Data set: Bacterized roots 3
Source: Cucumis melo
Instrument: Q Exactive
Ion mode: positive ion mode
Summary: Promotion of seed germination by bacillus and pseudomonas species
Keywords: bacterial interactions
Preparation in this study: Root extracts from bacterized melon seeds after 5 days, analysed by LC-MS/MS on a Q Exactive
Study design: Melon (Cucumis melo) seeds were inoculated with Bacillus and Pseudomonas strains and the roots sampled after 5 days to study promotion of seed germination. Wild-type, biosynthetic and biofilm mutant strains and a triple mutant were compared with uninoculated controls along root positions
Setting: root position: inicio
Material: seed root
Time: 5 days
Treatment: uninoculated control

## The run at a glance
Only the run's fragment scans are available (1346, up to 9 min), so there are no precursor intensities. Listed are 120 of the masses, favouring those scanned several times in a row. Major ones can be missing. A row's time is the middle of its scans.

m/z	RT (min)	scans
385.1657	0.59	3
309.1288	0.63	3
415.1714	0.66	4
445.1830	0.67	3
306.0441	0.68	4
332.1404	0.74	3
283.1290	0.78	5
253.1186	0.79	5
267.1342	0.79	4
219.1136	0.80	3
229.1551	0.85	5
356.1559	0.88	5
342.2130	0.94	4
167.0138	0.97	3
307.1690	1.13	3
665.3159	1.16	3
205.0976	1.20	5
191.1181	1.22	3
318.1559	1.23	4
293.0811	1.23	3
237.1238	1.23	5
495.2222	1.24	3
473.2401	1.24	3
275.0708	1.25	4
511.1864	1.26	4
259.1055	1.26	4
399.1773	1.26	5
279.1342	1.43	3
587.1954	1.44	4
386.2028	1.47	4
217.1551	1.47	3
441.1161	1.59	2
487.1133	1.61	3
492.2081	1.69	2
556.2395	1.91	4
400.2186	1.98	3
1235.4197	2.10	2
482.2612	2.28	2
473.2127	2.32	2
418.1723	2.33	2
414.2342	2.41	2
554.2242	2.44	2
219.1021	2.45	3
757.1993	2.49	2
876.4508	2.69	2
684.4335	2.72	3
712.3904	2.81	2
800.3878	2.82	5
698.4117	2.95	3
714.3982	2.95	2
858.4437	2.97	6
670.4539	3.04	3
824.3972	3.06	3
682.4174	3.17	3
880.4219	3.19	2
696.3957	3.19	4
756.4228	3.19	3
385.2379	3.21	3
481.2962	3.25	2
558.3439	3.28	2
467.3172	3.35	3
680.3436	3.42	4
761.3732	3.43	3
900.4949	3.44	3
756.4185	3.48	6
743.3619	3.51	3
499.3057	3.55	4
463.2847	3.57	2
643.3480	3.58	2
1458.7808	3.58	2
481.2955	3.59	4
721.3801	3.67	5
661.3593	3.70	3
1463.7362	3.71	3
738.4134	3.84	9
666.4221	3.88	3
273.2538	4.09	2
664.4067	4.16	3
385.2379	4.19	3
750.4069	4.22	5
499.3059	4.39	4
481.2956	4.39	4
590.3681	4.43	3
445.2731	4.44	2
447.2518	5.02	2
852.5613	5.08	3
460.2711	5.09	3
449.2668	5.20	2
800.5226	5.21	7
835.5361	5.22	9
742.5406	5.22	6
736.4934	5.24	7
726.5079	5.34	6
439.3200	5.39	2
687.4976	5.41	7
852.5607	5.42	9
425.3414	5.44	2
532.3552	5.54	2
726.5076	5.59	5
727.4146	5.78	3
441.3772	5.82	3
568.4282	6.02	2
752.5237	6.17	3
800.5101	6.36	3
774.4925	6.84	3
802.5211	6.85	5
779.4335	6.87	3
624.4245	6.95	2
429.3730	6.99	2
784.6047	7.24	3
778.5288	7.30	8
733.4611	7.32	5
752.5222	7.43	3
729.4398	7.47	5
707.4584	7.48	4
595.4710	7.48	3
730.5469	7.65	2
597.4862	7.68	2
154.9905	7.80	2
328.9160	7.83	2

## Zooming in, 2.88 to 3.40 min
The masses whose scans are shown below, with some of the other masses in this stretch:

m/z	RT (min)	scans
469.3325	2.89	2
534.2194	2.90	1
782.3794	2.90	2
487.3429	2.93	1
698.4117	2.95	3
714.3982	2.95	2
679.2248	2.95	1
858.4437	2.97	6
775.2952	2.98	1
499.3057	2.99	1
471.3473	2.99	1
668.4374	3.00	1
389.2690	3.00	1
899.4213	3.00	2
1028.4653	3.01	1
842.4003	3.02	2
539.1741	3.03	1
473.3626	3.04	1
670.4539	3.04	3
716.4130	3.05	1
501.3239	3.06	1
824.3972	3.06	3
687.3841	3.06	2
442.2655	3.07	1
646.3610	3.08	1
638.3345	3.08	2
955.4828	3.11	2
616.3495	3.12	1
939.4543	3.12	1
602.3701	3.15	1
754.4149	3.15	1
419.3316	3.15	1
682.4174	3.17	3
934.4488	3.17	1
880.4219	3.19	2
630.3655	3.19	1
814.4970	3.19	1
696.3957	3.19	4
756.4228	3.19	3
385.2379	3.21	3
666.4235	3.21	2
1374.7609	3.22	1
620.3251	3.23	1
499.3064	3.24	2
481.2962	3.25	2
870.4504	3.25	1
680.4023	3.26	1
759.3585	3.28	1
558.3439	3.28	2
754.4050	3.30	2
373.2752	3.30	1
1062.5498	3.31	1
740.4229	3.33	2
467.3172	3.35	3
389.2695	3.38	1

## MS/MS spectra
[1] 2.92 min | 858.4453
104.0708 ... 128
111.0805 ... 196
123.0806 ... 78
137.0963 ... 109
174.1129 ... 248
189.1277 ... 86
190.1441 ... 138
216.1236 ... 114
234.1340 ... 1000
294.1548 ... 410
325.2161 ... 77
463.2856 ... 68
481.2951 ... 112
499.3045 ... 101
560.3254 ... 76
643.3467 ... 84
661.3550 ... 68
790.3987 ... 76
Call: The ion is C42H68NO17+. (p = 0.92). Class: Steroids and steroid derivatives.
Peaks:
- 104.0708 C4H10NO2+
- 111.0805 C7H11O+
- 123.0806 C8H11O+
- 137.0963 C9H13O+
- 174.1129 C8H16NO3+
- 189.1277 C13H17O+
- 190.1441 C9H20NO3+
- 216.1236 C10H18NO4+
- 234.1340 C10H20NO5+
- 294.1548 C12H24NO7+
- 325.2161 C22H29O2+
- 463.2856 C30H39O4+
- 481.2951 C30H41O5+
- 499.3045 C30H43O6+

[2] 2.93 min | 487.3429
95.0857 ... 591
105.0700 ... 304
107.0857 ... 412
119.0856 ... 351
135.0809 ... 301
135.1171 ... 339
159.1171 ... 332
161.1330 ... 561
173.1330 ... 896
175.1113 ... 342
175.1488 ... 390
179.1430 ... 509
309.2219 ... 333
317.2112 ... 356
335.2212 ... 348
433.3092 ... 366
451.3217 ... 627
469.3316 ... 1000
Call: The ion is C30H47O5+. (p = 1.00).
Peaks:
- 95.0857 C7H11+
- 105.0700 C8H9+
- 107.0857 C8H11+
- 119.0856 C9H11+
- 135.0809 C9H11O+
- 135.1171 C10H15+
- 159.1171 C12H15+
- 161.1330 C12H17+
- 173.1330 C13H17+
- 175.1113 C12H15O+
- 175.1488 C13H19+
- 179.1430 C12H19O+
- 309.2219 C22H29O+
- 317.2112 C20H29O3+
- 335.2212 C20H31O4+
- 433.3092 C30H41O2+ loss of 3 H2O
- 451.3217 C30H43O3+ loss of 2 H2O
- 469.3316 C30H45O4+ loss of H2O

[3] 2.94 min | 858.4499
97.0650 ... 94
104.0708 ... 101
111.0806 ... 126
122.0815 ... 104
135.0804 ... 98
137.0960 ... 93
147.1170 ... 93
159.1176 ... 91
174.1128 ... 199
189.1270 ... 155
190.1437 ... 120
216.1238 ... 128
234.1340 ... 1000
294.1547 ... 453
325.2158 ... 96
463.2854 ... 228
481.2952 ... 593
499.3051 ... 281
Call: The ion is C42H68NO17+. (p = 0.92). Class: Steroids and steroid derivatives.
Peaks:
- 97.0650 C6H9O+
- 104.0708 C4H10NO2+
- 111.0806 C7H11O+
- 122.0815 C4H12NO3+
- 135.0804 C9H11O+
- 137.0960 C9H13O+
- 147.1170 C11H15+
- 159.1176 C12H15+
- 174.1128 C8H16NO3+
- 189.1270 C13H17O+
- 190.1437 C9H20NO3+
- 216.1238 C10H18NO4+
- 234.1340 C10H20NO5+
- 294.1547 C12H24NO7+
- 325.2158 C22H29O2+
- 463.2854 C30H39O4+
- 481.2952 C30H41O5+
- 499.3051 C30H43O6+

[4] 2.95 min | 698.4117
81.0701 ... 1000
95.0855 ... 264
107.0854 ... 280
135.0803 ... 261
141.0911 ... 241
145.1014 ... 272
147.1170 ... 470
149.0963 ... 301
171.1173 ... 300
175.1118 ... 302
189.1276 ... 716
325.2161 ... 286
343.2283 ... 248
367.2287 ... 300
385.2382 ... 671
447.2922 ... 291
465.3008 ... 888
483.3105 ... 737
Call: Likely formula C36H56O12 ([M+NH4]+, ion C36H60NO12+). (p = 0.99). Class: Steroids and steroid derivatives.
Structure candidates for C36H56O12 [M+NH4]+, most likely first:
- CC(=CC1CC(C)(O)C2C(CC3(C)C4C(O)C=C5C(CC(OC6OC(CO)C(O)C(O)C6O)C(O)C5(C)C)C4(C)C(=O)CC23C)O1)CO (7%)
- CC(C)(O)C=CC(O)C(C)(O)C1C(O)CC2(C)C3CC=C4C(CC(OC5OC(CO)C(O)C(O)C5O)C(=O)C4(C)C)C3(C)C(=O)CC12C (in silico) (6%)
- none of these (87%)
Peaks:
- 81.0701 C6H9+
- 95.0855 C7H11+
- 107.0854 C8H11+
- 135.0803 C9H11O+
- 141.0911 C8H13O2+
- 145.1014 C11H13+
- 147.1170 C11H15+
- 149.0963 C10H13O+
- 171.1173 C13H15+
- 175.1118 C12H15O+
- 189.1276 C13H17O+
- 325.2161 C22H29O2+
- 343.2283 C22H31O3+
- 367.2287 C24H31O3+
- 385.2382 C24H33O4+

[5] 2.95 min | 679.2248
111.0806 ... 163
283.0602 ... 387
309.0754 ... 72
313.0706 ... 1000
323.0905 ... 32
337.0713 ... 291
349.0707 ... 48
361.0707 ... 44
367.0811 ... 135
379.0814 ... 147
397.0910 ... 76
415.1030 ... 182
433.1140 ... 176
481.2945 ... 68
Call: Likely formula C32H38O16 ([M+H]+, ion C32H39O16+). (p = 0.98).
Peaks:
- 111.0806 C7H11O+
- 283.0602 C16H11O5+
- 309.0754 C18H13O5+
- 313.0706 C17H13O6+
- 337.0713 C19H13O6+
- 349.0707 C20H13O6+
- 361.0707 C21H13O6+
- 367.0811 C20H15O7+
- 379.0814 C21H15O7+
- 397.0910 C21H17O8+
- 415.1030 C21H19O9+
- 433.1140 C21H21O10+

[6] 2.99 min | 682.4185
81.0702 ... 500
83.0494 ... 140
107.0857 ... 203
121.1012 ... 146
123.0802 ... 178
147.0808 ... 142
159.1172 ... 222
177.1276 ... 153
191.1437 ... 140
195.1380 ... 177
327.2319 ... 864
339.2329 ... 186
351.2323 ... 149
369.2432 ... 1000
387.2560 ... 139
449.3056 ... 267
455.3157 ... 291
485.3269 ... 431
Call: Likely formula C36H56O11 ([M+NH4]+, ion C36H60NO11+). (p = 0.99). Class: Steroids and steroid derivatives.
Peaks:
- 81.0702 C6H9+
- 83.0494 C5H7O+
- 107.0857 C8H11+
- 123.0802 C8H11O+
- 147.0808 C10H11O+
- 159.1172 C12H15+
- 177.1276 C12H17O+
- 191.1437 C13H19O+
- 195.1380 C12H19O2+
- 327.2319 C22H31O2+
- 339.2329 C23H31O2+
- 351.2323 C24H31O2+
- 369.2432 C24H33O3+
- 455.3157 C29H43O4+
- 485.3269 C30H45O5+

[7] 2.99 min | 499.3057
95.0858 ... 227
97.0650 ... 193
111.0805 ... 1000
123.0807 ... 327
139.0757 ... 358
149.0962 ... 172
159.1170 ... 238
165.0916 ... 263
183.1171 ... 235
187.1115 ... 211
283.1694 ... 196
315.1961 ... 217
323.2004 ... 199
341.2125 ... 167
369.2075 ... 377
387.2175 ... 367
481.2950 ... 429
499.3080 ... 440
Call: The ion is C30H43O6+. (p = 1.00). Class: Steroids and steroid derivatives.
Peaks:
- 95.0858 C7H11+
- 97.0650 C6H9O+
- 111.0805 C7H11O+
- 123.0807 C8H11O+
- 139.0757 C8H11O2+
- 149.0962 C10H13O+
- 159.1170 C12H15+
- 165.0916 C10H13O2+
- 183.1171 C14H15+
- 187.1115 C13H15O+
- 283.1694 C19H23O2+
- 315.1961 C20H27O3+
- 323.2004 C22H27O2+
- 341.2125 C22H29O3+
- 369.2075 C23H29O4+
- 387.2175 C23H31O5+
- 481.2950 C30H41O5+ loss of H2O
- 499.3080 C30H43O6+ precursor

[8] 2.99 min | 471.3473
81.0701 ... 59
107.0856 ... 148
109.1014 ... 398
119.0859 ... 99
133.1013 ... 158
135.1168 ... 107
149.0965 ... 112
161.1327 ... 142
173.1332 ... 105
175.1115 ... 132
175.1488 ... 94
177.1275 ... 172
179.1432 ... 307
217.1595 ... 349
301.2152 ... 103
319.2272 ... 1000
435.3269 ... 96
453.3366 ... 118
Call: The ion is C30H47O4+. (p = 1.00).
Peaks:
- 81.0701 C6H9+
- 107.0856 C8H11+
- 109.1014 C8H13+
- 119.0859 C9H11+
- 133.1013 C10H13+
- 135.1168 C10H15+
- 149.0965 C10H13O+
- 161.1327 C12H17+
- 173.1332 C13H17+
- 175.1115 C12H15O+
- 175.1488 C13H19+
- 177.1275 C12H17O+
- 179.1432 C12H19O+
- 217.1595 C15H21O+
- 319.2272 C20H31O3+
- 435.3269 C30H43O2+ loss of 2 H2O
- 453.3366 C30H45O3+ loss of H2O

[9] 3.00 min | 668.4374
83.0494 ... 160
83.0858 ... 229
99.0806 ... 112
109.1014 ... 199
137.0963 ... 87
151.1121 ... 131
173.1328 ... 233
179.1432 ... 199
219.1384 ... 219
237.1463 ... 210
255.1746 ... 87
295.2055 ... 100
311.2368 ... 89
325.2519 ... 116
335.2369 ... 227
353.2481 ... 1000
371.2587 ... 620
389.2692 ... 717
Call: Likely formula C36H58O10 ([M+NH4]+, ion C36H62NO10+). (p = 0.90). Class: Steroids and steroid derivatives.
Peaks:
- 83.0494 C5H7O+
- 83.0858 C6H11+
- 99.0806 C6H11O+
- 109.1014 C8H13+
- 137.0963 C9H13O+
- 151.1121 C10H15O+
- 173.1328 C13H17+
- 179.1432 C12H19O+
- 219.1384 C14H19O2+
- 255.1746 C18H23O+
- 295.2055 C21H27O+
- 311.2368 C22H31O+
- 325.2519 C23H33O+
- 335.2369 C24H31O+
- 353.2481 C24H33O2+
- 371.2587 C24H35O3+
- 389.2692 C24H37O4+

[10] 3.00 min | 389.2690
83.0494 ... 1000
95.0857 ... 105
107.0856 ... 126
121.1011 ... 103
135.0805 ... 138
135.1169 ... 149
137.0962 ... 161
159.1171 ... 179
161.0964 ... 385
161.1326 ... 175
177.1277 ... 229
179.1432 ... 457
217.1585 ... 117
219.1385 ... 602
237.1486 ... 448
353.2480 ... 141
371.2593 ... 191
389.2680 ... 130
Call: The ion is C24H37O4+. (p = 0.99).
Peaks:
- 83.0494 C5H7O+
- 95.0857 C7H11+
- 107.0856 C8H11+
- 135.0805 C9H11O+
- 135.1169 C10H15+
- 137.0962 C9H13O+
- 159.1171 C12H15+
- 161.0964 C11H13O+
- 161.1326 C12H17+
- 177.1277 C12H17O+
- 179.1432 C12H19O+
- 217.1585 C15H21O+
- 219.1385 C14H19O2+
- 237.1486 C14H21O3+
- 353.2480 C24H33O2+ loss of 2 H2O
- 371.2593 C24H35O3+ loss of H2O
- 389.2680 C24H37O4+ precursor

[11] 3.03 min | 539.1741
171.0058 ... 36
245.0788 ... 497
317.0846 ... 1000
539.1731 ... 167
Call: Likely formula C23H32O13 ([M+Na]+, ion C23H32NaO13+). (p = 1.00).
Peaks:
- 245.0788 C12H14NaO4+
- 317.0846 C11H18NaO9+
- 539.1731 C23H32NaO13+ precursor

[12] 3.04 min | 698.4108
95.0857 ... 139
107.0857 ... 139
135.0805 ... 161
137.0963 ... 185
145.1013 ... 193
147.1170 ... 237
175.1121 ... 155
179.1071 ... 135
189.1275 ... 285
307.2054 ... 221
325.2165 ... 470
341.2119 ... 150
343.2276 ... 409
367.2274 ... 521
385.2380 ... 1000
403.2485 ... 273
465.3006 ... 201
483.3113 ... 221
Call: Likely formula C36H56O12 ([M+NH4]+, ion C36H60NO12+). (p = 1.00). Class: Steroids and steroid derivatives.
Structure candidates for C36H56O12 [M+NH4]+, most likely first:
- CC(C)(O)C=CC(O)C(C)(O)C1C(O)CC2(C)C3CC=C4C(CC(OC5OC(CO)C(O)C(O)C5O)C(=O)C4(C)C)C3(C)C(=O)CC12C (in silico) (11%)
- CC1(C)C(=O)C(OC2OC(CO)C(O)C(O)C2O)CC2C1=CCC1C2(C)C(=O)CC2(C)C(C3(C)OC(C(C)(C)O)CC3O)C(O)CC12C (6%)
- CC(=CC1CC(C)(O)C2C(CC3(C)C4C(O)C=C5C(CC(OC6OC(CO)C(O)C(O)C6O)C(O)C5(C)C)C4(C)C(=O)CC23C)O1)CO (4%)
- none of these (79%)
Peaks:
- 95.0857 C7H11+
- 107.0857 C8H11+
- 135.0805 C9H11O+
- 137.0963 C9H13O+
- 145.1013 C11H13+
- 147.1170 C11H15+
- 175.1121 C12H15O+
- 179.1071 C11H15O2+
- 189.1275 C13H17O+
- 307.2054 C22H27O+
- 325.2165 C22H29O2+
- 341.2119 C22H29O3+
- 343.2276 C22H31O3+
- 367.2274 C24H31O3+
- 385.2380 C24H33O4+
- 403.2485 C24H35O5+

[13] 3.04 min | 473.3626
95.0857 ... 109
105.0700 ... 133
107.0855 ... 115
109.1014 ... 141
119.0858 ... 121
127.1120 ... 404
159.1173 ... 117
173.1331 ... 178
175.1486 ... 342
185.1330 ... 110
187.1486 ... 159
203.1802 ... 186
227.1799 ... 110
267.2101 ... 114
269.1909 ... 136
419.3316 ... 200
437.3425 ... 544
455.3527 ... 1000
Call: The ion is C30H49O4+. (p = 1.00).
Peaks:
- 95.0857 C7H11+
- 105.0700 C8H9+
- 107.0855 C8H11+
- 109.1014 C8H13+
- 119.0858 C9H11+
- 127.1120 C8H15O+
- 159.1173 C12H15+
- 173.1331 C13H17+
- 175.1486 C13H19+
- 185.1330 C14H17+
- 187.1486 C14H19+
- 203.1802 C15H23+
- 227.1799 C17H23+
- 267.2101 C20H27+
- 269.1909 C19H25O+
- 419.3316 C30H43O+ loss of 3 H2O
- 437.3425 C30H45O2+ loss of 2 H2O
- 455.3527 C30H47O3+ loss of H2O

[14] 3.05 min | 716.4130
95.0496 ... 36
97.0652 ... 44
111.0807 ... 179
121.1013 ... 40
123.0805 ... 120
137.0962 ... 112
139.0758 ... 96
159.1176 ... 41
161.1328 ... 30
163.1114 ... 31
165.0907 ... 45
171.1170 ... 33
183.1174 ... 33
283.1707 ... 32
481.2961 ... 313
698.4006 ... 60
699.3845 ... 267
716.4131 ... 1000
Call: Mass differences fit NH3 to 699.3845, H2O to 698.4006. Tentative formulas, best first: C38H58N3O10+ 0.80. Under C38H58N3O10+: fragment formulas: 699.3845 C38H55N2O10+, 698.4006 C38H56N3O9+, 481.2961 C30H41O5+, 283.1707 C19H23O2+, 183.1174 C14H15+, 171.1170 C13H15+, 165.0907 C10H13O2+, 163.1114 C11H15O+, 161.1328 C12H17+, 159.1176 C12H15+, 139.0758 C8H11O2+, 137.0962 C9H13O+, 123.0805 C8H11O+, 111.0807 C7H11O+, 97.0652 C6H9O+, 95.0496 C6H7O+. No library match.

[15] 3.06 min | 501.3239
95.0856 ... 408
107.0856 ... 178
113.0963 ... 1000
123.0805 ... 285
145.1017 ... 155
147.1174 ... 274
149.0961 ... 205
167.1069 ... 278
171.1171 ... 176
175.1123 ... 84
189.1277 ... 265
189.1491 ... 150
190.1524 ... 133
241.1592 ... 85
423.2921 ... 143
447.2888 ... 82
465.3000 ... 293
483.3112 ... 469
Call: The ion is C30H45O6+. Another ion of the same compound would help confirm this. (p = 0.90).
Peaks:
- 95.0856 C7H11+
- 107.0856 C8H11+
- 113.0963 C7H13O+
- 123.0805 C8H11O+
- 145.1017 C11H13+
- 147.1174 C11H15+
- 149.0961 C10H13O+
- 167.1069 C10H15O2+
- 171.1171 C13H15+
- 175.1123 C12H15O+
- 189.1277 C13H17O+
- 189.1491 C10H21O3+
- 241.1592 C17H21O+
- 447.2888 C30H39O3+ loss of 3 H2O
- 465.3000 C30H41O4+ loss of 2 H2O
- 483.3112 C30H43O5+ loss of H2O

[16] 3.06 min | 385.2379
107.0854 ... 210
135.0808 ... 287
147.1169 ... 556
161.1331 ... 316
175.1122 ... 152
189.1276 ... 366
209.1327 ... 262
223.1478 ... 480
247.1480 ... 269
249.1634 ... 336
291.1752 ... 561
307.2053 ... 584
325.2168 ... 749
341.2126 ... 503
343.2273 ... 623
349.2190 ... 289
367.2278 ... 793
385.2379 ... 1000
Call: The ion is C24H33O4+. (p = 1.00). Class: Steroids and steroid derivatives.
Peaks:
- 107.0854 C8H11+
- 135.0808 C9H11O+
- 147.1169 C11H15+
- 161.1331 C12H17+
- 175.1122 C12H15O+
- 189.1276 C13H17O+
- 209.1327 C16H17+
- 223.1478 C17H19+
- 249.1634 C19H21+
- 291.1752 C21H23O+
- 307.2053 C22H27O+ loss of C2H6O3
- 325.2168 C22H29O2+ loss of C2H4O2
- 341.2126 C22H29O3+ loss of C2H4O
- 343.2273 C22H31O3+ loss of C2H2O
- 367.2278 C24H31O3+ loss of H2O
- 385.2379 C24H33O4+ precursor

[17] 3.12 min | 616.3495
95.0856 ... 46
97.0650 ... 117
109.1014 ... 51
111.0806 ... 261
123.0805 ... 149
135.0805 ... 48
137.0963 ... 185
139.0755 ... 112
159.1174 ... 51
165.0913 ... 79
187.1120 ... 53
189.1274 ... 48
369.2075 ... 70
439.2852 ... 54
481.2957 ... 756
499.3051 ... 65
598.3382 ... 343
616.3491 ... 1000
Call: Precursor ion composition C34H50NO9+; no structure assigned.
Peaks:
- 95.0856 C7H11+
- 97.0650 C6H9O+
- 109.1014 C8H13+
- 111.0806 C7H11O+
- 123.0805 C8H11O+
- 135.0805 C9H11O+
- 137.0963 C9H13O+
- 139.0755 C8H11O2+
- 159.1174 C12H15+
- 165.0913 C10H13O2+
- 187.1120 C13H15O+
- 189.1274 C13H17O+
- 369.2075 C23H29O4+
- 439.2852 C28H39O4+
- 481.2957 C30H41O5+
- 499.3051 C30H43O6+
- 598.3382 C34H48NO8+ loss of H2O
- 616.3491 C34H50NO9+ precursor

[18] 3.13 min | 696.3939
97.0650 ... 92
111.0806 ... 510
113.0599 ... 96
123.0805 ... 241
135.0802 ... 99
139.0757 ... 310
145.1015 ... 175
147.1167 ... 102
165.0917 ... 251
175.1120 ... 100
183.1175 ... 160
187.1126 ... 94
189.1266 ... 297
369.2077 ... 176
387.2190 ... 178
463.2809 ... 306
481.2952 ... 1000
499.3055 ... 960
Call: Tentative: arvenin III (C36H54O12, [M+NH4]+), CC(C)(O)C=CC(=O)C(C)(O)C1C(O)CC2(C)C3CC=C4C(CC(OC5OC(CO)C(O)C(O)C5O)C(=O)C4(C)C)C3(C)C(=O)CC12C, or a close isomer. (Steroids and steroid derivatives).
Peaks:
- 97.0650 C6H9O+
- 111.0806 C7H11O+
- 113.0599 C6H9O2+
- 123.0805 C8H11O+
- 135.0802 C9H11O+
- 139.0757 C8H11O2+
- 145.1015 C11H13+
- 147.1167 C11H15+
- 175.1120 C12H15O+
- 183.1175 C14H15+
- 187.1126 C13H15O+
- 369.2077 C23H29O4+
- 499.3055 C30H43O6+

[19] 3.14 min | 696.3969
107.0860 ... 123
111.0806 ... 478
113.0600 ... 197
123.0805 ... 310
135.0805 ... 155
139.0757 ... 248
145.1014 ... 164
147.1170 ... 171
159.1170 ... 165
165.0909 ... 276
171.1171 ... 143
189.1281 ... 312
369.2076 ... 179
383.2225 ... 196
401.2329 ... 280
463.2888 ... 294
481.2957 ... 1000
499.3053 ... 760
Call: Formula C36H54O12, ion [M+NH4]+. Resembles arvenin III (C12CC(OC3OC(CO)C(O)C(O)C3O)C(=O)C(C)(C)C1=CCC1C2(C)C(=O)CC2(C)C(C(C)(O)C(=O)C=CC(C)(C)O)C(O)CC12C) but not peak for peak; possibly an isomer. Compound class: Lipids and lipid-like molecules / Steroids and steroid derivatives.
Peaks:
- 107.0860 C8H11+
- 111.0806 C7H11O+
- 113.0600 C6H9O2+
- 123.0805 C8H11O+
- 135.0805 C9H11O+
- 139.0757 C8H11O2+
- 145.1014 C11H13+
- 147.1170 C11H15+
- 159.1170 C12H15+
- 171.1171 C13H15+
- 189.1281 C13H17O+
- 369.2076 C23H29O4+
- 463.2888 C23H43O9+
- 499.3053 C30H43O6+

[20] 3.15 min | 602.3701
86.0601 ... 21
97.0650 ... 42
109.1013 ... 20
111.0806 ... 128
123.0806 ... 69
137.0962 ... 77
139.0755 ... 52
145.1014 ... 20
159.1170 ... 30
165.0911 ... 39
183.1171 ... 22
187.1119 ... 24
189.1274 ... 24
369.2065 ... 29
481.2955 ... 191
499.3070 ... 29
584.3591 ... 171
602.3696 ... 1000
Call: The ion is C34H52NO8+. (p = 0.92).
Peaks:
- 86.0601 C4H8NO+
- 97.0650 C6H9O+
- 109.1013 C8H13+
- 111.0806 C7H11O+
- 123.0806 C8H11O+
- 137.0962 C9H13O+
- 139.0755 C8H11O2+
- 145.1014 C11H13+
- 159.1170 C12H15+
- 165.0911 C10H13O2+
- 183.1171 C14H15+
- 187.1119 C13H15O+
- 189.1274 C13H17O+
- 369.2065 C23H29O4+
- 481.2955 C30H41O5+
- 499.3070 C30H43O6+
- 584.3591 C34H50NO7+ loss of H2O
- 602.3696 C34H52NO8+ precursor

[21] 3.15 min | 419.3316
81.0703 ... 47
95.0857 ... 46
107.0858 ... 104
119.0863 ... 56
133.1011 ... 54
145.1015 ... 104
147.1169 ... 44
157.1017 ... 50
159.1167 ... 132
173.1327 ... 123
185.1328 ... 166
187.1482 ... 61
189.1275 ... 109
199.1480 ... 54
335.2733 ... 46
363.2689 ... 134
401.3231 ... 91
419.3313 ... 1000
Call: Best ion formula, uncertain: C30H43O+. (p = 0.78).
Peaks:
- 81.0703 C6H9+
- 95.0857 C7H11+
- 107.0858 C8H11+
- 119.0863 C9H11+
- 133.1011 C10H13+
- 145.1015 C11H13+
- 147.1169 C11H15+
- 157.1017 C12H13+
- 159.1167 C12H15+
- 173.1327 C13H17+
- 185.1328 C14H17+
- 187.1482 C14H19+
- 189.1275 C13H17O+
- 199.1480 C15H19+
- 335.2733 C25H35+ loss of C5H8O
- 363.2689 C26H35O+ loss of C4H8
- 419.3313 C30H43O+ precursor

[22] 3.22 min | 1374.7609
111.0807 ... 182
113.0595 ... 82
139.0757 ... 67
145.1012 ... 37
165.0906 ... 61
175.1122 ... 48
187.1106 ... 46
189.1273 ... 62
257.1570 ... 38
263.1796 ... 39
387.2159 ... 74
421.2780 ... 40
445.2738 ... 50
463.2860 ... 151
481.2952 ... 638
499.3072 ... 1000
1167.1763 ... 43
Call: Comes out with scan 18, and the two masses fit one molecule, C36H54O12, as [M+NH4]+ there and [2M+NH4]+ here. The ion is then C72H112NO24+.
Peaks:
- 111.0807 C7H11O+
- 113.0595 C6H9O2+
- 139.0757 C8H11O2+
- 165.0906 C10H13O2+
- 175.1122 C12H15O+
- 189.1273 C13H17O+
- 387.2159 C23H31O5+
- 445.2738 C30H37O3+
- 463.2860 C30H39O4+
- 481.2952 C30H41O5+
- 499.3072 C30H43O6+

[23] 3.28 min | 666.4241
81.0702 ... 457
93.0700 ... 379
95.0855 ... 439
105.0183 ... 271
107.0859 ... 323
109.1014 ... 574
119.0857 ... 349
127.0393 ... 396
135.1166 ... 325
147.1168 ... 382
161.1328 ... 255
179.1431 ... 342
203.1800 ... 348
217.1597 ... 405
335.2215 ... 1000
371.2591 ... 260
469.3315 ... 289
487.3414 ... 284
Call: Likely formula C36H56O10 ([M+NH4]+, ion C36H60NO10+). A better scan would help confirm this. (p = 0.85).
Peaks:
- 81.0702 C6H9+
- 93.0700 C7H9+
- 95.0855 C7H11+
- 105.0183 C3H5O4+
- 107.0859 C8H11+
- 109.1014 C8H13+
- 119.0857 C9H11+
- 127.0393 C6H7O3+
- 135.1166 C10H15+
- 147.1168 C11H15+
- 161.1328 C12H17+
- 179.1431 C12H19O+
- 203.1800 C15H23+
- 217.1597 C15H21O+
- 335.2215 C20H31O4+
- 371.2591 C24H35O3+
- 469.3315 C30H45O4+
- 487.3414 C30H47O5+

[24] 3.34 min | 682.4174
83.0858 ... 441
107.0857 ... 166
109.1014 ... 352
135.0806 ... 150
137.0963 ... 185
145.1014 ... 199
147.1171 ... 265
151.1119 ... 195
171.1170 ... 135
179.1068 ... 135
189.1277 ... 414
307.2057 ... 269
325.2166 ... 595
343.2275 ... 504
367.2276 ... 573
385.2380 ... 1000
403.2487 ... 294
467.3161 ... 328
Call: Likely formula C36H56O11 ([M+NH4]+, ion C36H60NO11+). (p = 0.99). Class: Steroids and steroid derivatives.
Peaks:
- 83.0858 C6H11+
- 107.0857 C8H11+
- 109.1014 C8H13+
- 135.0806 C9H11O+
- 137.0963 C9H13O+
- 145.1014 C11H13+
- 147.1171 C11H15+
- 151.1119 C10H15O+
- 171.1170 C13H15+
- 179.1068 C11H15O2+
- 189.1277 C13H17O+
- 307.2057 C22H27O+
- 325.2166 C22H29O2+
- 343.2275 C22H31O3+
- 367.2276 C24H31O3+
- 385.2380 C24H33O4+
- 403.2487 C24H35O5+

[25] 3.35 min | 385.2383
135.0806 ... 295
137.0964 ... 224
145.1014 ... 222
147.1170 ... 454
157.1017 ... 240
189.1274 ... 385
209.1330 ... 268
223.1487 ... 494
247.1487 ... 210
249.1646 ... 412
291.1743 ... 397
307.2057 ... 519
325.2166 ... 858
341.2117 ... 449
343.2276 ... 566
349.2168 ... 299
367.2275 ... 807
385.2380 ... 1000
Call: The ion is C24H33O4+. (p = 1.00). Class: Steroids and steroid derivatives.
Peaks:
- 135.0806 C9H11O+
- 137.0964 C9H13O+
- 145.1014 C11H13+
- 147.1170 C11H15+
- 157.1017 C12H13+
- 189.1274 C13H17O+
- 209.1330 C16H17+
- 223.1487 C17H19+
- 249.1646 C19H21+
- 291.1743 C21H23O+
- 307.2057 C22H27O+ loss of C2H6O3
- 325.2166 C22H29O2+ loss of C2H4O2
- 341.2117 C22H29O3+ loss of C2H4O
- 343.2276 C22H31O3+ loss of C2H2O
- 349.2168 C24H29O2+ loss of 2 H2O
- 367.2275 C24H31O3+ loss of H2O
- 385.2380 C24H33O4+ precursor

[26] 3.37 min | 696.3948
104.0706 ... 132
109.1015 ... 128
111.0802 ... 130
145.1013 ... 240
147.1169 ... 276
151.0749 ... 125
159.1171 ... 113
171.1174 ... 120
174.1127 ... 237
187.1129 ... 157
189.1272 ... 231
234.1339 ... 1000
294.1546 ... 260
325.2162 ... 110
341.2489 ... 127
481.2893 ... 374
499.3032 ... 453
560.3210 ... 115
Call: The ion is C36H58NO12+. (p = 0.92).
Peaks:
- 104.0706 C4H10NO2+
- 109.1015 C8H13+
- 111.0802 C7H11O+
- 145.1013 C11H13+
- 147.1169 C11H15+
- 151.0749 C9H11O2+
- 159.1171 C12H15+
- 171.1174 C13H15+
- 174.1127 C8H16NO3+
- 187.1129 C13H15O+
- 189.1272 C13H17O+
- 234.1339 C10H20NO5+
- 294.1546 C12H24NO7+
- 325.2162 C22H29O2+
- 341.2489 C23H33O2+
- 560.3210 C31H46NO8+

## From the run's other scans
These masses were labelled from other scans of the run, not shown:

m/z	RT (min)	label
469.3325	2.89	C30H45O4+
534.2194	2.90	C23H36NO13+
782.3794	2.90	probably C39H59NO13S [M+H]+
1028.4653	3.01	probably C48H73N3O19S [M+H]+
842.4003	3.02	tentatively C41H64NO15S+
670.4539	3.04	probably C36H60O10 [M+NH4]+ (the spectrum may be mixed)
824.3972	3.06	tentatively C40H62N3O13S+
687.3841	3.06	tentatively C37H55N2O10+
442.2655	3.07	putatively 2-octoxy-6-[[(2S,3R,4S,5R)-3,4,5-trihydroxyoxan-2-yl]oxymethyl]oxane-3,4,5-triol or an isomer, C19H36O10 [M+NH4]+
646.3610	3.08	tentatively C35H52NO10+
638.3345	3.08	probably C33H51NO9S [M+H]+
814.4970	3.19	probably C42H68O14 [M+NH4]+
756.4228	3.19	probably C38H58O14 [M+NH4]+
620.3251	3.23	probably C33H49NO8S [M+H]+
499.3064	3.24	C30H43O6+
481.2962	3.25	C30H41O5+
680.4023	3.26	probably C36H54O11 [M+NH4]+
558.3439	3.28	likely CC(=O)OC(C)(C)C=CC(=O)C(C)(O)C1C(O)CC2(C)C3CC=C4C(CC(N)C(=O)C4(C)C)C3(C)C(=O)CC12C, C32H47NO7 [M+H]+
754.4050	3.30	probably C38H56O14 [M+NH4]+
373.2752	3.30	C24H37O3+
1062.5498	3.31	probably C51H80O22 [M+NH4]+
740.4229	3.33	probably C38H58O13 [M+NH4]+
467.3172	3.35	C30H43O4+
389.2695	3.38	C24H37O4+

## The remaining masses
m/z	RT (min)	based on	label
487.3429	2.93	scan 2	C30H47O5+
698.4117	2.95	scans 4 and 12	probably C36H56O12 [M+NH4]+
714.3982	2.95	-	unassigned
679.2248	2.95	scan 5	probably C32H38O16 [M+H]+
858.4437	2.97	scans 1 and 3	C42H68NO17+
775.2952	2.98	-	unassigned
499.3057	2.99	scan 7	C30H43O6+
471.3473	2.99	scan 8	C30H47O4+
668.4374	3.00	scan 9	probably C36H58O10 [M+NH4]+
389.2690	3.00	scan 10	C24H37O4+
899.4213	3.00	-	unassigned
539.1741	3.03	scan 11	probably C23H32O13 [M+Na]+
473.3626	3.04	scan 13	C30H49O4+
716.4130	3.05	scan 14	unassigned
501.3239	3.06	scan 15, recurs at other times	probably C30H45O6+ (perhaps background, or a peak's tail)
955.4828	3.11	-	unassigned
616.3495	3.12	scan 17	C34H50NO9+
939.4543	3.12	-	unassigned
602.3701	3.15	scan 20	C34H52NO8+
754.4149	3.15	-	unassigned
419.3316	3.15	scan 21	tentatively C30H43O+
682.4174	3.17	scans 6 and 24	probably C36H56O11 [M+NH4]+
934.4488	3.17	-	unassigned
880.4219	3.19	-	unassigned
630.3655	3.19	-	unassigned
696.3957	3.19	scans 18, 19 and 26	tentatively arvenin III or an isomer, C36H54O12 [M+NH4]+
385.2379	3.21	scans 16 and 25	C24H33O4+
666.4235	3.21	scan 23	probably C36H56O10 [M+NH4]+
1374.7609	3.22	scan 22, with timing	probably [2M+NH4]+ of the molecule that gives 696.3957 (tentatively arvenin III or an isomer)
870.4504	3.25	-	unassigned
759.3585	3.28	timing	probably [M+Na]+ of the molecule that gives 754.4050 (C38H56O14)

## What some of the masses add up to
- At 3.19 min, 2 masses probably come from one molecule, tentatively arvenin III or an isomer (C36H54O12): 696.3957 [M+NH4]+ and 1374.7609 [2M+NH4]+.
- At 3.30 min, 2 masses probably come from one molecule, C38H56O14: 754.4050 [M+NH4]+ and 759.3585 [M+Na]+.